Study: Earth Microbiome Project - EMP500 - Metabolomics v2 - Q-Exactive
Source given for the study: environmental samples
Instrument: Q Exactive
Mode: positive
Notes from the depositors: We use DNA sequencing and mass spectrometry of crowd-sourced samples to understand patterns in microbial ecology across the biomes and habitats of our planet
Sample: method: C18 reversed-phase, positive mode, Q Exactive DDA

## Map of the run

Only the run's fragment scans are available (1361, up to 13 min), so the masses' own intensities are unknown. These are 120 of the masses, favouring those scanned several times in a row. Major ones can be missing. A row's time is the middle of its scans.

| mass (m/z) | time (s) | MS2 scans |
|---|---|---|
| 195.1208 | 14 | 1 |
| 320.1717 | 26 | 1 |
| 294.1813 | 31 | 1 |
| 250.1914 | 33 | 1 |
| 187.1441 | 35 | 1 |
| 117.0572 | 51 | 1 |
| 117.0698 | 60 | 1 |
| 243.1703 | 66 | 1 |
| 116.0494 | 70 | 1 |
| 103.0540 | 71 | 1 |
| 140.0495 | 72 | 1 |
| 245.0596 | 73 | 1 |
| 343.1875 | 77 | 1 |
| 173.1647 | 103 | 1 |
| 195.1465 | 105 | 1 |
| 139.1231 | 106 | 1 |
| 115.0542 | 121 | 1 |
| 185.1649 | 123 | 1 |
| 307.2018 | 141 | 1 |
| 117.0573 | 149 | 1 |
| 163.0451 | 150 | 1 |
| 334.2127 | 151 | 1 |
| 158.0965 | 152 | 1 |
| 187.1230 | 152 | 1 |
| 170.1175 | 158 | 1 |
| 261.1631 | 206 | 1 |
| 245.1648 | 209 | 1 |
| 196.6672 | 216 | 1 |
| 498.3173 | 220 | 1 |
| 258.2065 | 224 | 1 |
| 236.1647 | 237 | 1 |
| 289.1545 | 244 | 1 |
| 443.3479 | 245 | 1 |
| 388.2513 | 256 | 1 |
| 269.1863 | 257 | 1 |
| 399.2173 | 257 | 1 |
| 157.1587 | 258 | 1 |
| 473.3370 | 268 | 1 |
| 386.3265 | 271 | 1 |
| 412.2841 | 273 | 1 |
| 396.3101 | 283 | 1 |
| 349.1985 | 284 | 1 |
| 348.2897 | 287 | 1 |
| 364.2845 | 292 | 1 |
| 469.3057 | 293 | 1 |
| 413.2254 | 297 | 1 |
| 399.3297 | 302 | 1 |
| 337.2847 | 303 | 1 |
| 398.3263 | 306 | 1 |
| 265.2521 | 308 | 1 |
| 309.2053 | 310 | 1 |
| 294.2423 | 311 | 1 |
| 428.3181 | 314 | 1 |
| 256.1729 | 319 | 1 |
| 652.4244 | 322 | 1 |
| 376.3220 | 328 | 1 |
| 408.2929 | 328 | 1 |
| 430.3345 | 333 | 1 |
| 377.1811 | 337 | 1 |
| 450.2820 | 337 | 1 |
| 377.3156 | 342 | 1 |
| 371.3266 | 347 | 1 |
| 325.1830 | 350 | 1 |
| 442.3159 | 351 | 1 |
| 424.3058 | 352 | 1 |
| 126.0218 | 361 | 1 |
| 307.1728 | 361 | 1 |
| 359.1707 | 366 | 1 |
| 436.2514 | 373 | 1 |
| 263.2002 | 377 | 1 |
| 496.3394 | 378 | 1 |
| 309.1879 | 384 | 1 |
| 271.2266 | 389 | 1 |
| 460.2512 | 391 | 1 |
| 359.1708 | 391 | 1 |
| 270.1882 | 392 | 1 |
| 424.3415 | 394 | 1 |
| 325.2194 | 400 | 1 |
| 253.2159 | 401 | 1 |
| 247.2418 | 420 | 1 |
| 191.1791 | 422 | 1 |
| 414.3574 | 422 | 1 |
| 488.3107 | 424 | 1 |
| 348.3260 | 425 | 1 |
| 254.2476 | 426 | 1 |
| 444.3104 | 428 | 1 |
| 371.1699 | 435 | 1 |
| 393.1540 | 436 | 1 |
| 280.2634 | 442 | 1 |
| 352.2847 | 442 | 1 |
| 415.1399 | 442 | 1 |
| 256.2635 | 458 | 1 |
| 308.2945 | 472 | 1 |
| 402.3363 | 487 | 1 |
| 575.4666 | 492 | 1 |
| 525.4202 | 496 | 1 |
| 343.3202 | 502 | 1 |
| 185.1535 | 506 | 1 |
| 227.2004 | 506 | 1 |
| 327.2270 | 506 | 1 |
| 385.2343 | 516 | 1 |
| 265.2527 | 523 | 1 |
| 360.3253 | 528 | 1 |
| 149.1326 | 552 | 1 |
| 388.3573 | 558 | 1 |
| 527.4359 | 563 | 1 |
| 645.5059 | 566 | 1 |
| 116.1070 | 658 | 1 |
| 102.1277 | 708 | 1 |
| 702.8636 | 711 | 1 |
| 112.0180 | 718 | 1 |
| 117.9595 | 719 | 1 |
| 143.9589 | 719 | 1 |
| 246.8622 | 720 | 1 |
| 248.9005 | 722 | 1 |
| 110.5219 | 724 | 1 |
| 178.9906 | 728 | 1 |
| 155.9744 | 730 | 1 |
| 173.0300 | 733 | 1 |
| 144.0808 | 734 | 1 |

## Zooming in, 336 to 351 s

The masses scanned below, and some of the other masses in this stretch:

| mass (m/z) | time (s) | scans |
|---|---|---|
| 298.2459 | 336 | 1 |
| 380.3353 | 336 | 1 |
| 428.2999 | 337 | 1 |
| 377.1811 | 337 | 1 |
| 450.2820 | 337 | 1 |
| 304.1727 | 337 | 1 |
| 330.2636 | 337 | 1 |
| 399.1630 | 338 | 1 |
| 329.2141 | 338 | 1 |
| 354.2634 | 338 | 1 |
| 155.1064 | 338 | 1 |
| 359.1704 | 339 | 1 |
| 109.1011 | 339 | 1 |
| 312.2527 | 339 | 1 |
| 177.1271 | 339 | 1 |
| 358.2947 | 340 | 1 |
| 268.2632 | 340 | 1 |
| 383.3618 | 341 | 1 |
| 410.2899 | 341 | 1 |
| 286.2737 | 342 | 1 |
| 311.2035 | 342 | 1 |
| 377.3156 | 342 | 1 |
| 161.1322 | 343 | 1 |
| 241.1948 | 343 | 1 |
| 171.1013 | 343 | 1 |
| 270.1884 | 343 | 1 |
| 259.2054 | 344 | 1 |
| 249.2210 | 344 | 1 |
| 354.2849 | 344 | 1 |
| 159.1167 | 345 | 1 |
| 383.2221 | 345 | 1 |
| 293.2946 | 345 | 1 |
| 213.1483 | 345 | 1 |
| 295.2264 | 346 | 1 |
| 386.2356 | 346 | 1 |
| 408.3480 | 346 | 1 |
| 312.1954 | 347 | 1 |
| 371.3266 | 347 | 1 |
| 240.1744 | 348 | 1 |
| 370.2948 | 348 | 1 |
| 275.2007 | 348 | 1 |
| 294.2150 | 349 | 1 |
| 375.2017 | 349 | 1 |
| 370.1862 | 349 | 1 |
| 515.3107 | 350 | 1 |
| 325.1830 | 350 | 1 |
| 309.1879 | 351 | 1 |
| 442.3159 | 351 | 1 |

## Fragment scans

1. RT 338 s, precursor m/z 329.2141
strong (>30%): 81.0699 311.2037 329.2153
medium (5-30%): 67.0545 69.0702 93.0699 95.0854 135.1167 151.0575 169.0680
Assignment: Ion formula probably C18H33O3S+. This scan alone may not settle the call.
Fragment ions: 329.2153 C18H33O3S+ precursor | 311.2037 C18H31O2S+ | 169.0680 C9H13OS+ | 151.0575 C9H11S+ | 135.1167 C10H15+ | 95.0854 C7H11+ | 93.0699 C7H9+ | 81.0699 C6H9+ | 69.0702 C5H9+ | 67.0545 C5H7+

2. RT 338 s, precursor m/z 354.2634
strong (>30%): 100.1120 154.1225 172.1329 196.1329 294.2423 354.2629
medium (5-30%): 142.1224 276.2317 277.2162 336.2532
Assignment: The ion is C20H36NO4+.
Fragment ions: 354.2629 C20H36NO4+ precursor | 336.2532 C20H34NO3+ | 294.2423 C18H32NO2+ | 277.2162 C18H29O2+ | 276.2317 C18H30NO+ | 196.1329 C11H18NO2+ | 172.1329 C9H18NO2+ | 154.1225 C9H16NO+ | 142.1224 C8H16NO+ | 100.1120 C6H14N+

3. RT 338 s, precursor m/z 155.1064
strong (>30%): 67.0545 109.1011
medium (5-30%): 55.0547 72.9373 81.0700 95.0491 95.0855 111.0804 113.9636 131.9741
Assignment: Ion C9H15O2+, likely [M+H]+ of C9H14O2; structure open.
Fragment ions: 111.0804 C7H11O+ | 109.1011 C8H13+ | 95.0855 C7H11+ | 95.0491 C6H7O+ | 81.0700 C6H9+ | 67.0545 C5H7+ | 55.0547 C4H7+

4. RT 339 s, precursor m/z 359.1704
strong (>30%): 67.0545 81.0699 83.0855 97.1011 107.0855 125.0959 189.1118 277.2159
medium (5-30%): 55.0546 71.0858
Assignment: Formula C17H26O8 ([M+H]+), rings plus double bonds: 5. No structure assigned.
Fragment ions: 189.1118 C9H17O4+ | 125.0959 C8H13O+ | 107.0855 C8H11+ | 97.1011 C7H13+ | 83.0855 C6H11+ | 81.0699 C6H9+ | 71.0858 C5H11+ | 67.0545 C5H7+ | 55.0546 C4H7+

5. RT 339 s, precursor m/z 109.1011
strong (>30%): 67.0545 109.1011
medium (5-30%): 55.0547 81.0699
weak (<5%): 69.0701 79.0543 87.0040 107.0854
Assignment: The ion is C8H13+.
Fragment ions: 109.1011 C8H13+ precursor | 81.0699 C6H9+ | 79.0543 C6H7+ | 67.0545 C5H7+ | 55.0547 C4H7+

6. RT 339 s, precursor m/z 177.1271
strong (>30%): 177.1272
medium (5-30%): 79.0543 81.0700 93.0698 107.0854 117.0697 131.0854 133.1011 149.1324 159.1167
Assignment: The ion is C12H17O+.
Fragment ions: 177.1272 C12H17O+ precursor | 159.1167 C12H15+ | 149.1324 C11H17+ | 133.1011 C10H13+ | 131.0854 C10H11+ | 117.0697 C9H9+ | 107.0854 C8H11+ | 93.0698 C7H9+ | 81.0700 C6H9+ | 79.0543 C6H7+

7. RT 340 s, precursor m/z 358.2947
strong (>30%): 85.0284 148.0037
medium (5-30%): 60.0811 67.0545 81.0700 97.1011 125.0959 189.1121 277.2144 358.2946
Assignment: acylcarnitine; CAR 13:0; C20H39NO4; [M+H]+.
Fragment ions: 358.2946 C20H40NO4+ precursor | 189.1121 C9H17O4+ | 125.0959 C8H13O+ | 97.1011 C7H13+ | 85.0284 C4H5O2+ | 81.0700 C6H9+ | 67.0545 C5H7+ | 60.0811 C3H10N+

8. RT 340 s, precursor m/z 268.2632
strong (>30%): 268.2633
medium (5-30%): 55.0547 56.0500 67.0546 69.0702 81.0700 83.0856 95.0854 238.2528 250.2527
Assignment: The ion is C17H34NO+.
Fragment ions: 268.2633 C17H34NO+ precursor | 250.2527 C17H32N+ | 238.2528 C16H32N+ | 95.0854 C7H11+ | 83.0856 C6H11+ | 81.0700 C6H9+ | 69.0702 C5H9+ | 67.0546 C5H7+ | 56.0500 C3H6N+ | 55.0547 C4H7+

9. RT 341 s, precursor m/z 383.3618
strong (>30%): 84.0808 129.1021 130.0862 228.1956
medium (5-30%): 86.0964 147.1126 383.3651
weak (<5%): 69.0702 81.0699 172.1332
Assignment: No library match. Tentative formulas, best first: C23H47N2O2+ 0.23. Fragments with one fitting formula: 147.1126 C6H15N2O2+, 130.0862 C6H12NO2+, 129.1021 C6H13N2O+, 86.0964 C5H12N+, 84.0808 C5H10N+. Commonly read as 84.0808 (lysine or pipecolate immonium), though other structures fit.

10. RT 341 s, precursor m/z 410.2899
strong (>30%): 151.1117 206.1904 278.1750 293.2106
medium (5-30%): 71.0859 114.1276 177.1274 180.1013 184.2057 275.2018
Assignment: Ion formula probably C23H40NO5+.
Fragment ions: 293.2106 C18H29O3+ | 278.1750 C16H24NO3+ | 206.1904 C14H24N+ | 184.2057 C12H26N+ | 180.1013 C10H14NO2+ | 177.1274 C12H17O+ | 151.1117 C10H15O+ | 114.1276 C7H16N+ | 71.0859 C5H11+

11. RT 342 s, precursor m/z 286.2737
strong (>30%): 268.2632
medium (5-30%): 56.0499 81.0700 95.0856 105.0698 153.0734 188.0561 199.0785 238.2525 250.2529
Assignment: Ion C17H36NO2+, likely [M+H]+ of C17H35NO2; structure open.
Fragment ions: 268.2632 C17H34NO+ | 250.2529 C17H32N+ | 238.2525 C16H32N+ | 105.0698 C8H9+ | 95.0856 C7H11+ | 81.0700 C6H9+ | 56.0499 C3H6N+

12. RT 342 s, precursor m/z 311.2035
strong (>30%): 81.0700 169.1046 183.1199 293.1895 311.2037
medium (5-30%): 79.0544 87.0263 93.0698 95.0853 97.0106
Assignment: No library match. No formula scored well. Fragments with one fitting formula: 95.0853 C7H11+, 93.0698 C7H9+, 81.0700 C6H9+, 79.0544 C6H7+.

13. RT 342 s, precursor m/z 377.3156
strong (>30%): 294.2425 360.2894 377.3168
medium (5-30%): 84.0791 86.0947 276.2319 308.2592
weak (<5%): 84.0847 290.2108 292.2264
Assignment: The ion is C23H41N2O2+.
Fragment ions: 377.3168 C23H41N2O2+ precursor | 360.2894 C23H38NO2+ | 308.2592 C19H34NO2+ | 294.2425 C18H32NO2+ | 292.2264 C18H30NO2+ | 276.2319 C18H30NO+

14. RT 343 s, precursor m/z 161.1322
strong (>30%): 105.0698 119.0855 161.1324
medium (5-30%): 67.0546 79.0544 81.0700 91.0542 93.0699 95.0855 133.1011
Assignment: The ion is C12H17+.
Fragment ions: 161.1324 C12H17+ precursor | 133.1011 C10H13+ | 119.0855 C9H11+ | 105.0698 C8H9+ | 95.0855 C7H11+ | 93.0699 C7H9+ | 91.0542 C7H7+ | 81.0700 C6H9+ | 79.0544 C6H7+ | 67.0546 C5H7+

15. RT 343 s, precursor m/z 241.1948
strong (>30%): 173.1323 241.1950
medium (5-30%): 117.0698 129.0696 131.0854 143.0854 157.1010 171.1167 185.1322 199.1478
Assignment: The ion is C18H25+.
Fragment ions: 241.1950 C18H25+ precursor | 199.1478 C15H19+ | 185.1322 C14H17+ | 173.1323 C13H17+ | 171.1167 C13H15+ | 157.1010 C12H13+ | 143.0854 C11H11+ | 131.0854 C10H11+ | 129.0696 C10H9+ | 117.0698 C9H9+

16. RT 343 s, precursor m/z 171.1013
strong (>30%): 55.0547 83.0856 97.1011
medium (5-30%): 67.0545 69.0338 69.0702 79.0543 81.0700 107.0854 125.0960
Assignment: The ion is C9H15O3+. Likely class: Lactones.
Fragment ions: 125.0960 C8H13O+ | 107.0854 C8H11+ | 97.1011 C7H13+ | 83.0856 C6H11+ | 81.0700 C6H9+ | 79.0543 C6H7+ | 69.0702 C5H9+ | 69.0338 C4H5O+ | 67.0545 C5H7+ | 55.0547 C4H7+

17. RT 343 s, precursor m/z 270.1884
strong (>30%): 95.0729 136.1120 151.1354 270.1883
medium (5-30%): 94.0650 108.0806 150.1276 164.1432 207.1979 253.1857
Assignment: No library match. Tentative formulas, best first: C15H28NOS+ 0.89. Top candidate: [M+H]+ of C15H27NOS. Under C15H28NOS+: peaks explained: 164.1432 C11H18N+, 150.1276 C10H16N+, 136.1120 C9H14N+, 108.0806 C7H10N+, 94.0650 C6H8N+.

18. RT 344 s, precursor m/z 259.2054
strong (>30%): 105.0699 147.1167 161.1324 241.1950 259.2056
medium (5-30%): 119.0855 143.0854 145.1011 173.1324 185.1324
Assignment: The ion is C18H27O+. Likely class: Fatty Acyls.
Fragment ions: 259.2056 C18H27O+ precursor | 241.1950 C18H25+ | 185.1324 C14H17+ | 173.1324 C13H17+ | 161.1324 C12H17+ | 147.1167 C11H15+ | 145.1011 C11H13+ | 143.0854 C11H11+ | 119.0855 C9H11+ | 105.0699 C8H9+

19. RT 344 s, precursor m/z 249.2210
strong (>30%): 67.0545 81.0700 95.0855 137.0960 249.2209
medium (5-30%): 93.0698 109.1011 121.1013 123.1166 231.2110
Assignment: The ion is C17H29O+.
Fragment ions: 249.2209 C17H29O+ precursor | 231.2110 C17H27+ | 137.0960 C9H13O+ | 123.1166 C9H15+ | 121.1013 C9H13+ | 109.1011 C8H13+ | 95.0855 C7H11+ | 93.0698 C7H9+ | 81.0700 C6H9+ | 67.0545 C5H7+

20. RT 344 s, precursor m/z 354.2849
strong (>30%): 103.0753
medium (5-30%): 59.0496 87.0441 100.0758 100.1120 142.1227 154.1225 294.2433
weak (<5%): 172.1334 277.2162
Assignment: The ion is C17H40NO6+. Likely class: Organooxygen compounds.
Fragment ions: 172.1334 C9H18NO2+ | 154.1225 C9H16NO+ | 103.0753 C5H11O2+ | 87.0441 C4H7O2+ | 59.0496 C3H7O+

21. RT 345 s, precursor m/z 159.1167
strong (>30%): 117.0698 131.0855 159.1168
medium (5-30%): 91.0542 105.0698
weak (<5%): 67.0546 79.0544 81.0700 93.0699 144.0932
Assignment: The ion is C12H15+.
Fragment ions: 159.1168 C12H15+ precursor | 131.0855 C10H11+ | 117.0698 C9H9+ | 105.0698 C8H9+ | 93.0699 C7H9+ | 91.0542 C7H7+ | 81.0700 C6H9+ | 79.0544 C6H7+ | 67.0546 C5H7+

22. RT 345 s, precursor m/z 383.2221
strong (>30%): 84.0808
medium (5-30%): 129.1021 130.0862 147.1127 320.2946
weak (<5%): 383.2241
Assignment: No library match. Tentative formulas, best first: C17H31N6O2S+ 0.29. Fragments with one fitting formula: 147.1127 C6H15N2O2+, 130.0862 C6H12NO2+, 129.1021 C6H13N2O+, 84.0808 C5H10N+. Commonly read as 84.0808 (lysine or pipecolate immonium), though other structures fit.

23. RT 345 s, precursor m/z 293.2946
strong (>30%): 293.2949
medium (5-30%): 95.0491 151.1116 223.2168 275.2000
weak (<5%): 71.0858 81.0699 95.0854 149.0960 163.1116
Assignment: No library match. No formula scored well. Fragments with one fitting formula: 95.0854 C7H11+, 81.0699 C6H9+, 71.0858 C5H11+.

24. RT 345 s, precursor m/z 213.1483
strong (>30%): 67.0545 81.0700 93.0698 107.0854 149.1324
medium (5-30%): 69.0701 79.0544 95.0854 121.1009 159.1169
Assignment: The ion is C12H21O3+.
Fragment ions: 159.1169 C12H15+ | 149.1324 C11H17+ | 121.1009 C9H13+ | 107.0854 C8H11+ | 95.0854 C7H11+ | 93.0698 C7H9+ | 81.0700 C6H9+ | 79.0544 C6H7+ | 69.0701 C5H9+ | 67.0545 C5H7+

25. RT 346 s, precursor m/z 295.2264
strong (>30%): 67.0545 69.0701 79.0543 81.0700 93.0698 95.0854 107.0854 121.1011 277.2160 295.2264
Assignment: The ion is C18H31O3+.
Fragment ions: 295.2264 C18H31O3+ precursor | 277.2160 C18H29O2+ | 121.1011 C9H13+ | 107.0854 C8H11+ | 95.0854 C7H11+ | 93.0698 C7H9+ | 81.0700 C6H9+ | 79.0543 C6H7+ | 69.0701 C5H9+ | 67.0545 C5H7+

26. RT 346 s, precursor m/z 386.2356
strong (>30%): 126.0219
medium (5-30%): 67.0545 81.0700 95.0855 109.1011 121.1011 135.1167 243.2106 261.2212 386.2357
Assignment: A weak lead: FA 18:3 amide of taurine, C20H35NO4S, [M+H]+.
Fragment ions: 386.2357 C20H36NO4S+ precursor | 261.2212 C18H29O+ | 243.2106 C18H27+ | 135.1167 C10H15+ | 126.0219 C2H8NO3S+ | 121.1011 C9H13+ | 109.1011 C8H13+ | 95.0855 C7H11+ | 81.0700 C6H9+ | 67.0545 C5H7+

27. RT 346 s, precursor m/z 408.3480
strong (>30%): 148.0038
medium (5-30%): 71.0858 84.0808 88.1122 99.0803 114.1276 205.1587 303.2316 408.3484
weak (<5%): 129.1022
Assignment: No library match. No formula scored well. Fragments with one fitting formula: 114.1276 C7H16N+, 99.0803 C6H11O+, 88.1122 C5H14N+, 84.0808 C5H10N+, 71.0858 C5H11+.

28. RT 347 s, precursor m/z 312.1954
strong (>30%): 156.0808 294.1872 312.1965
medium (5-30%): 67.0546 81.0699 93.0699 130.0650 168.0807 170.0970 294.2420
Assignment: The ion is C20H26NO2+.
Fragment ions: 312.1965 C20H26NO2+ precursor | 170.0970 C12H12N+ | 168.0807 C12H10N+ | 156.0808 C11H10N+ | 130.0650 C9H8N+ | 93.0699 C7H9+ | 81.0699 C6H9+ | 67.0546 C5H7+

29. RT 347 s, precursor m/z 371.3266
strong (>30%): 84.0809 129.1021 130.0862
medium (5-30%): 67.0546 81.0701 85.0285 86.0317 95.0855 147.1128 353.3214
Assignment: C21H42N2O3, [M+H]+: CCCCCCCCCCCCCCC(=O)NC(CCCCN)C(=O)O or an isomer (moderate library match). Chain isomers are possible.
Fragment ions: 147.1128 C6H15N2O2+ | 130.0862 C6H12NO2+ | 129.1021 C6H13N2O+ | 95.0855 C7H11+ | 84.0809 C5H10N+ | 81.0701 C6H9+

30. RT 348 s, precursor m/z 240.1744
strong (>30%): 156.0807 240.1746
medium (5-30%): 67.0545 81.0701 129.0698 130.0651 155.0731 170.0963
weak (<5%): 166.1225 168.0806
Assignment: The ion is C17H22N+. Likely class: Indoles and derivatives.
Fragment ions: 240.1746 C17H22N+ precursor | 170.0963 C12H12N+ | 168.0806 C12H10N+ | 156.0807 C11H10N+ | 130.0651 C9H8N+ | 129.0698 C10H9+ | 81.0701 C6H9+ | 67.0545 C5H7+

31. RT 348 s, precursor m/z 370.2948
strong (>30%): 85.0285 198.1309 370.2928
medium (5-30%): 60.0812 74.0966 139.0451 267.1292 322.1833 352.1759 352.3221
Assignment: Lipid: CAR 14:1 (C21H39NO4, [M+H]+).
Fragment ions: 370.2928 C21H40NO4+ precursor | 85.0285 C4H5O2+ | 74.0966 C4H12N+ | 60.0812 C3H10N+

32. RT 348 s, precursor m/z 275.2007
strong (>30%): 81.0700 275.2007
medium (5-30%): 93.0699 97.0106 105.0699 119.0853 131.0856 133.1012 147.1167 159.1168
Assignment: Precursor ion composition C18H27O2+; no structure assigned.
Fragment ions: 275.2007 C18H27O2+ precursor | 159.1168 C12H15+ | 147.1167 C11H15+ | 133.1012 C10H13+ | 131.0856 C10H11+ | 119.0853 C9H11+ | 105.0699 C8H9+ | 93.0699 C7H9+ | 81.0700 C6H9+

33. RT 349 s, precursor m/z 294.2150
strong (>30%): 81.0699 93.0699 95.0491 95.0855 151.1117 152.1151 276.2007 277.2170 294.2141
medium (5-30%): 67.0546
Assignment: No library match. No formula scored well. Fragments with one fitting formula: 95.0855 C7H11+, 93.0699 C7H9+, 81.0699 C6H9+, 67.0546 C5H7+.

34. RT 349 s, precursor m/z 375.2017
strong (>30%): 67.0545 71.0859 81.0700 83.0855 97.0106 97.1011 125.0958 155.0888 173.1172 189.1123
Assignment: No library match. No formula scored well. Fragments with one fitting formula: 173.1172 C9H17O3+, 125.0958 C8H13O+, 97.1011 C7H13+, 83.0855 C6H11+, 81.0700 C6H9+, 71.0859 C5H11+, 67.0545 C5H7+.

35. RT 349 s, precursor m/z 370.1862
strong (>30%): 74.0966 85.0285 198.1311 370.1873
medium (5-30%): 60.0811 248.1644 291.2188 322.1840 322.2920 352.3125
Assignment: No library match. No formula scored well. Mass differences fit CH4S to 322.1840. Fragments with one fitting formula: 85.0285 C4H5O2+, 74.0966 C4H12N+, 60.0811 C3H10N+. Commonly read as 85.0285 (the acylcarnitine marker), though other structures fit.

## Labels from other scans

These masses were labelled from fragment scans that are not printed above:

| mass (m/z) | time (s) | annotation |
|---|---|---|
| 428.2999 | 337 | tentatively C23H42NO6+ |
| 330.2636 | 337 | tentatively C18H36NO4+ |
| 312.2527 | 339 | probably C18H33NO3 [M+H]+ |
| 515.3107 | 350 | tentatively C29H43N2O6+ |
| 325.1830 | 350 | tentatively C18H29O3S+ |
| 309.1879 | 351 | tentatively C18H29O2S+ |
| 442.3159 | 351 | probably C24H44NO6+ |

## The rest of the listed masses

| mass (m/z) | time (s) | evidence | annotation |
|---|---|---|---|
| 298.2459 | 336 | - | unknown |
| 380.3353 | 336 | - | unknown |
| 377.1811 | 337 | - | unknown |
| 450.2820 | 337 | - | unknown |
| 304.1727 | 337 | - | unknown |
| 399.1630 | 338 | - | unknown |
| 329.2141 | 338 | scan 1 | tentatively C18H33O3S+ |
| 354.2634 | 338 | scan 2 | C20H36NO4+ |
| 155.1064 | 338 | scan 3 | probably C9H14O2 [M+H]+ |
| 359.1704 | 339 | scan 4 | probably C17H26O8 [M+H]+ |
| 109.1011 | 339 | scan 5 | C8H13+ |
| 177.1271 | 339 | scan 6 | C12H17O+ |
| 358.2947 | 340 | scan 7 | CAR 13:0, C20H39NO4 [M+H]+ |
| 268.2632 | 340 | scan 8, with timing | probably [M+H-H2O]+ of the molecule that gives 286.2737 (C17H35NO2) |
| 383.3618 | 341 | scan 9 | unknown |
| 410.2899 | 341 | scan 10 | tentatively C23H40NO5+ |
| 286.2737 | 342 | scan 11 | probably C17H35NO2 [M+H]+ |
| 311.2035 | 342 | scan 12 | unknown |
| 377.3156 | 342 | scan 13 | C23H41N2O2+ |
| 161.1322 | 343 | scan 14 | C12H17+ |
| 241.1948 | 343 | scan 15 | C18H25+ |
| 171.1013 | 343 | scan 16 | C9H15O3+ |
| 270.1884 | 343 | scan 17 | unknown |
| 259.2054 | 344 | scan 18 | C18H27O+ |
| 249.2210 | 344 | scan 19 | C17H29O+ |
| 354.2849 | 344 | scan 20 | C17H40NO6+ |
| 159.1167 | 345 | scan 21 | C12H15+ |
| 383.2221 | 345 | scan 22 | unknown |
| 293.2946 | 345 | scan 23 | unknown |
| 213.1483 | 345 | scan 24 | C12H21O3+ |
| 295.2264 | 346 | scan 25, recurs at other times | C18H31O3+ (perhaps background, or a peak's tail) |
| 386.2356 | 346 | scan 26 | tentatively FA 18:3 amide of taurine, C20H35NO4S [M+H]+ |
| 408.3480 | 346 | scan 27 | unknown |
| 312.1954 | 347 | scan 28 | C20H26NO2+ |
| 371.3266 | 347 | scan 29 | tentatively CCCCCCCCCCCCCCC(=O)NC(CCCCN)C(=O)O or an isomer, C21H42N2O3 [M+H]+ |
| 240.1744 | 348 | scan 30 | C17H22N+ |
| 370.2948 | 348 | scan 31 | CAR 14:1, C21H39NO4 [M+H]+ |
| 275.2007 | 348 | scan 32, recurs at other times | C18H27O2+ (perhaps background, or a peak's tail) |
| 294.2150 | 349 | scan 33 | unknown |
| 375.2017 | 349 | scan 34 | unknown |
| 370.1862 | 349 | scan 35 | unknown |

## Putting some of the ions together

- At 342 s, 2 masses probably come from one molecule, C17H35NO2: 286.2737 [M+H]+ and 268.2632 [M+H-H2O]+.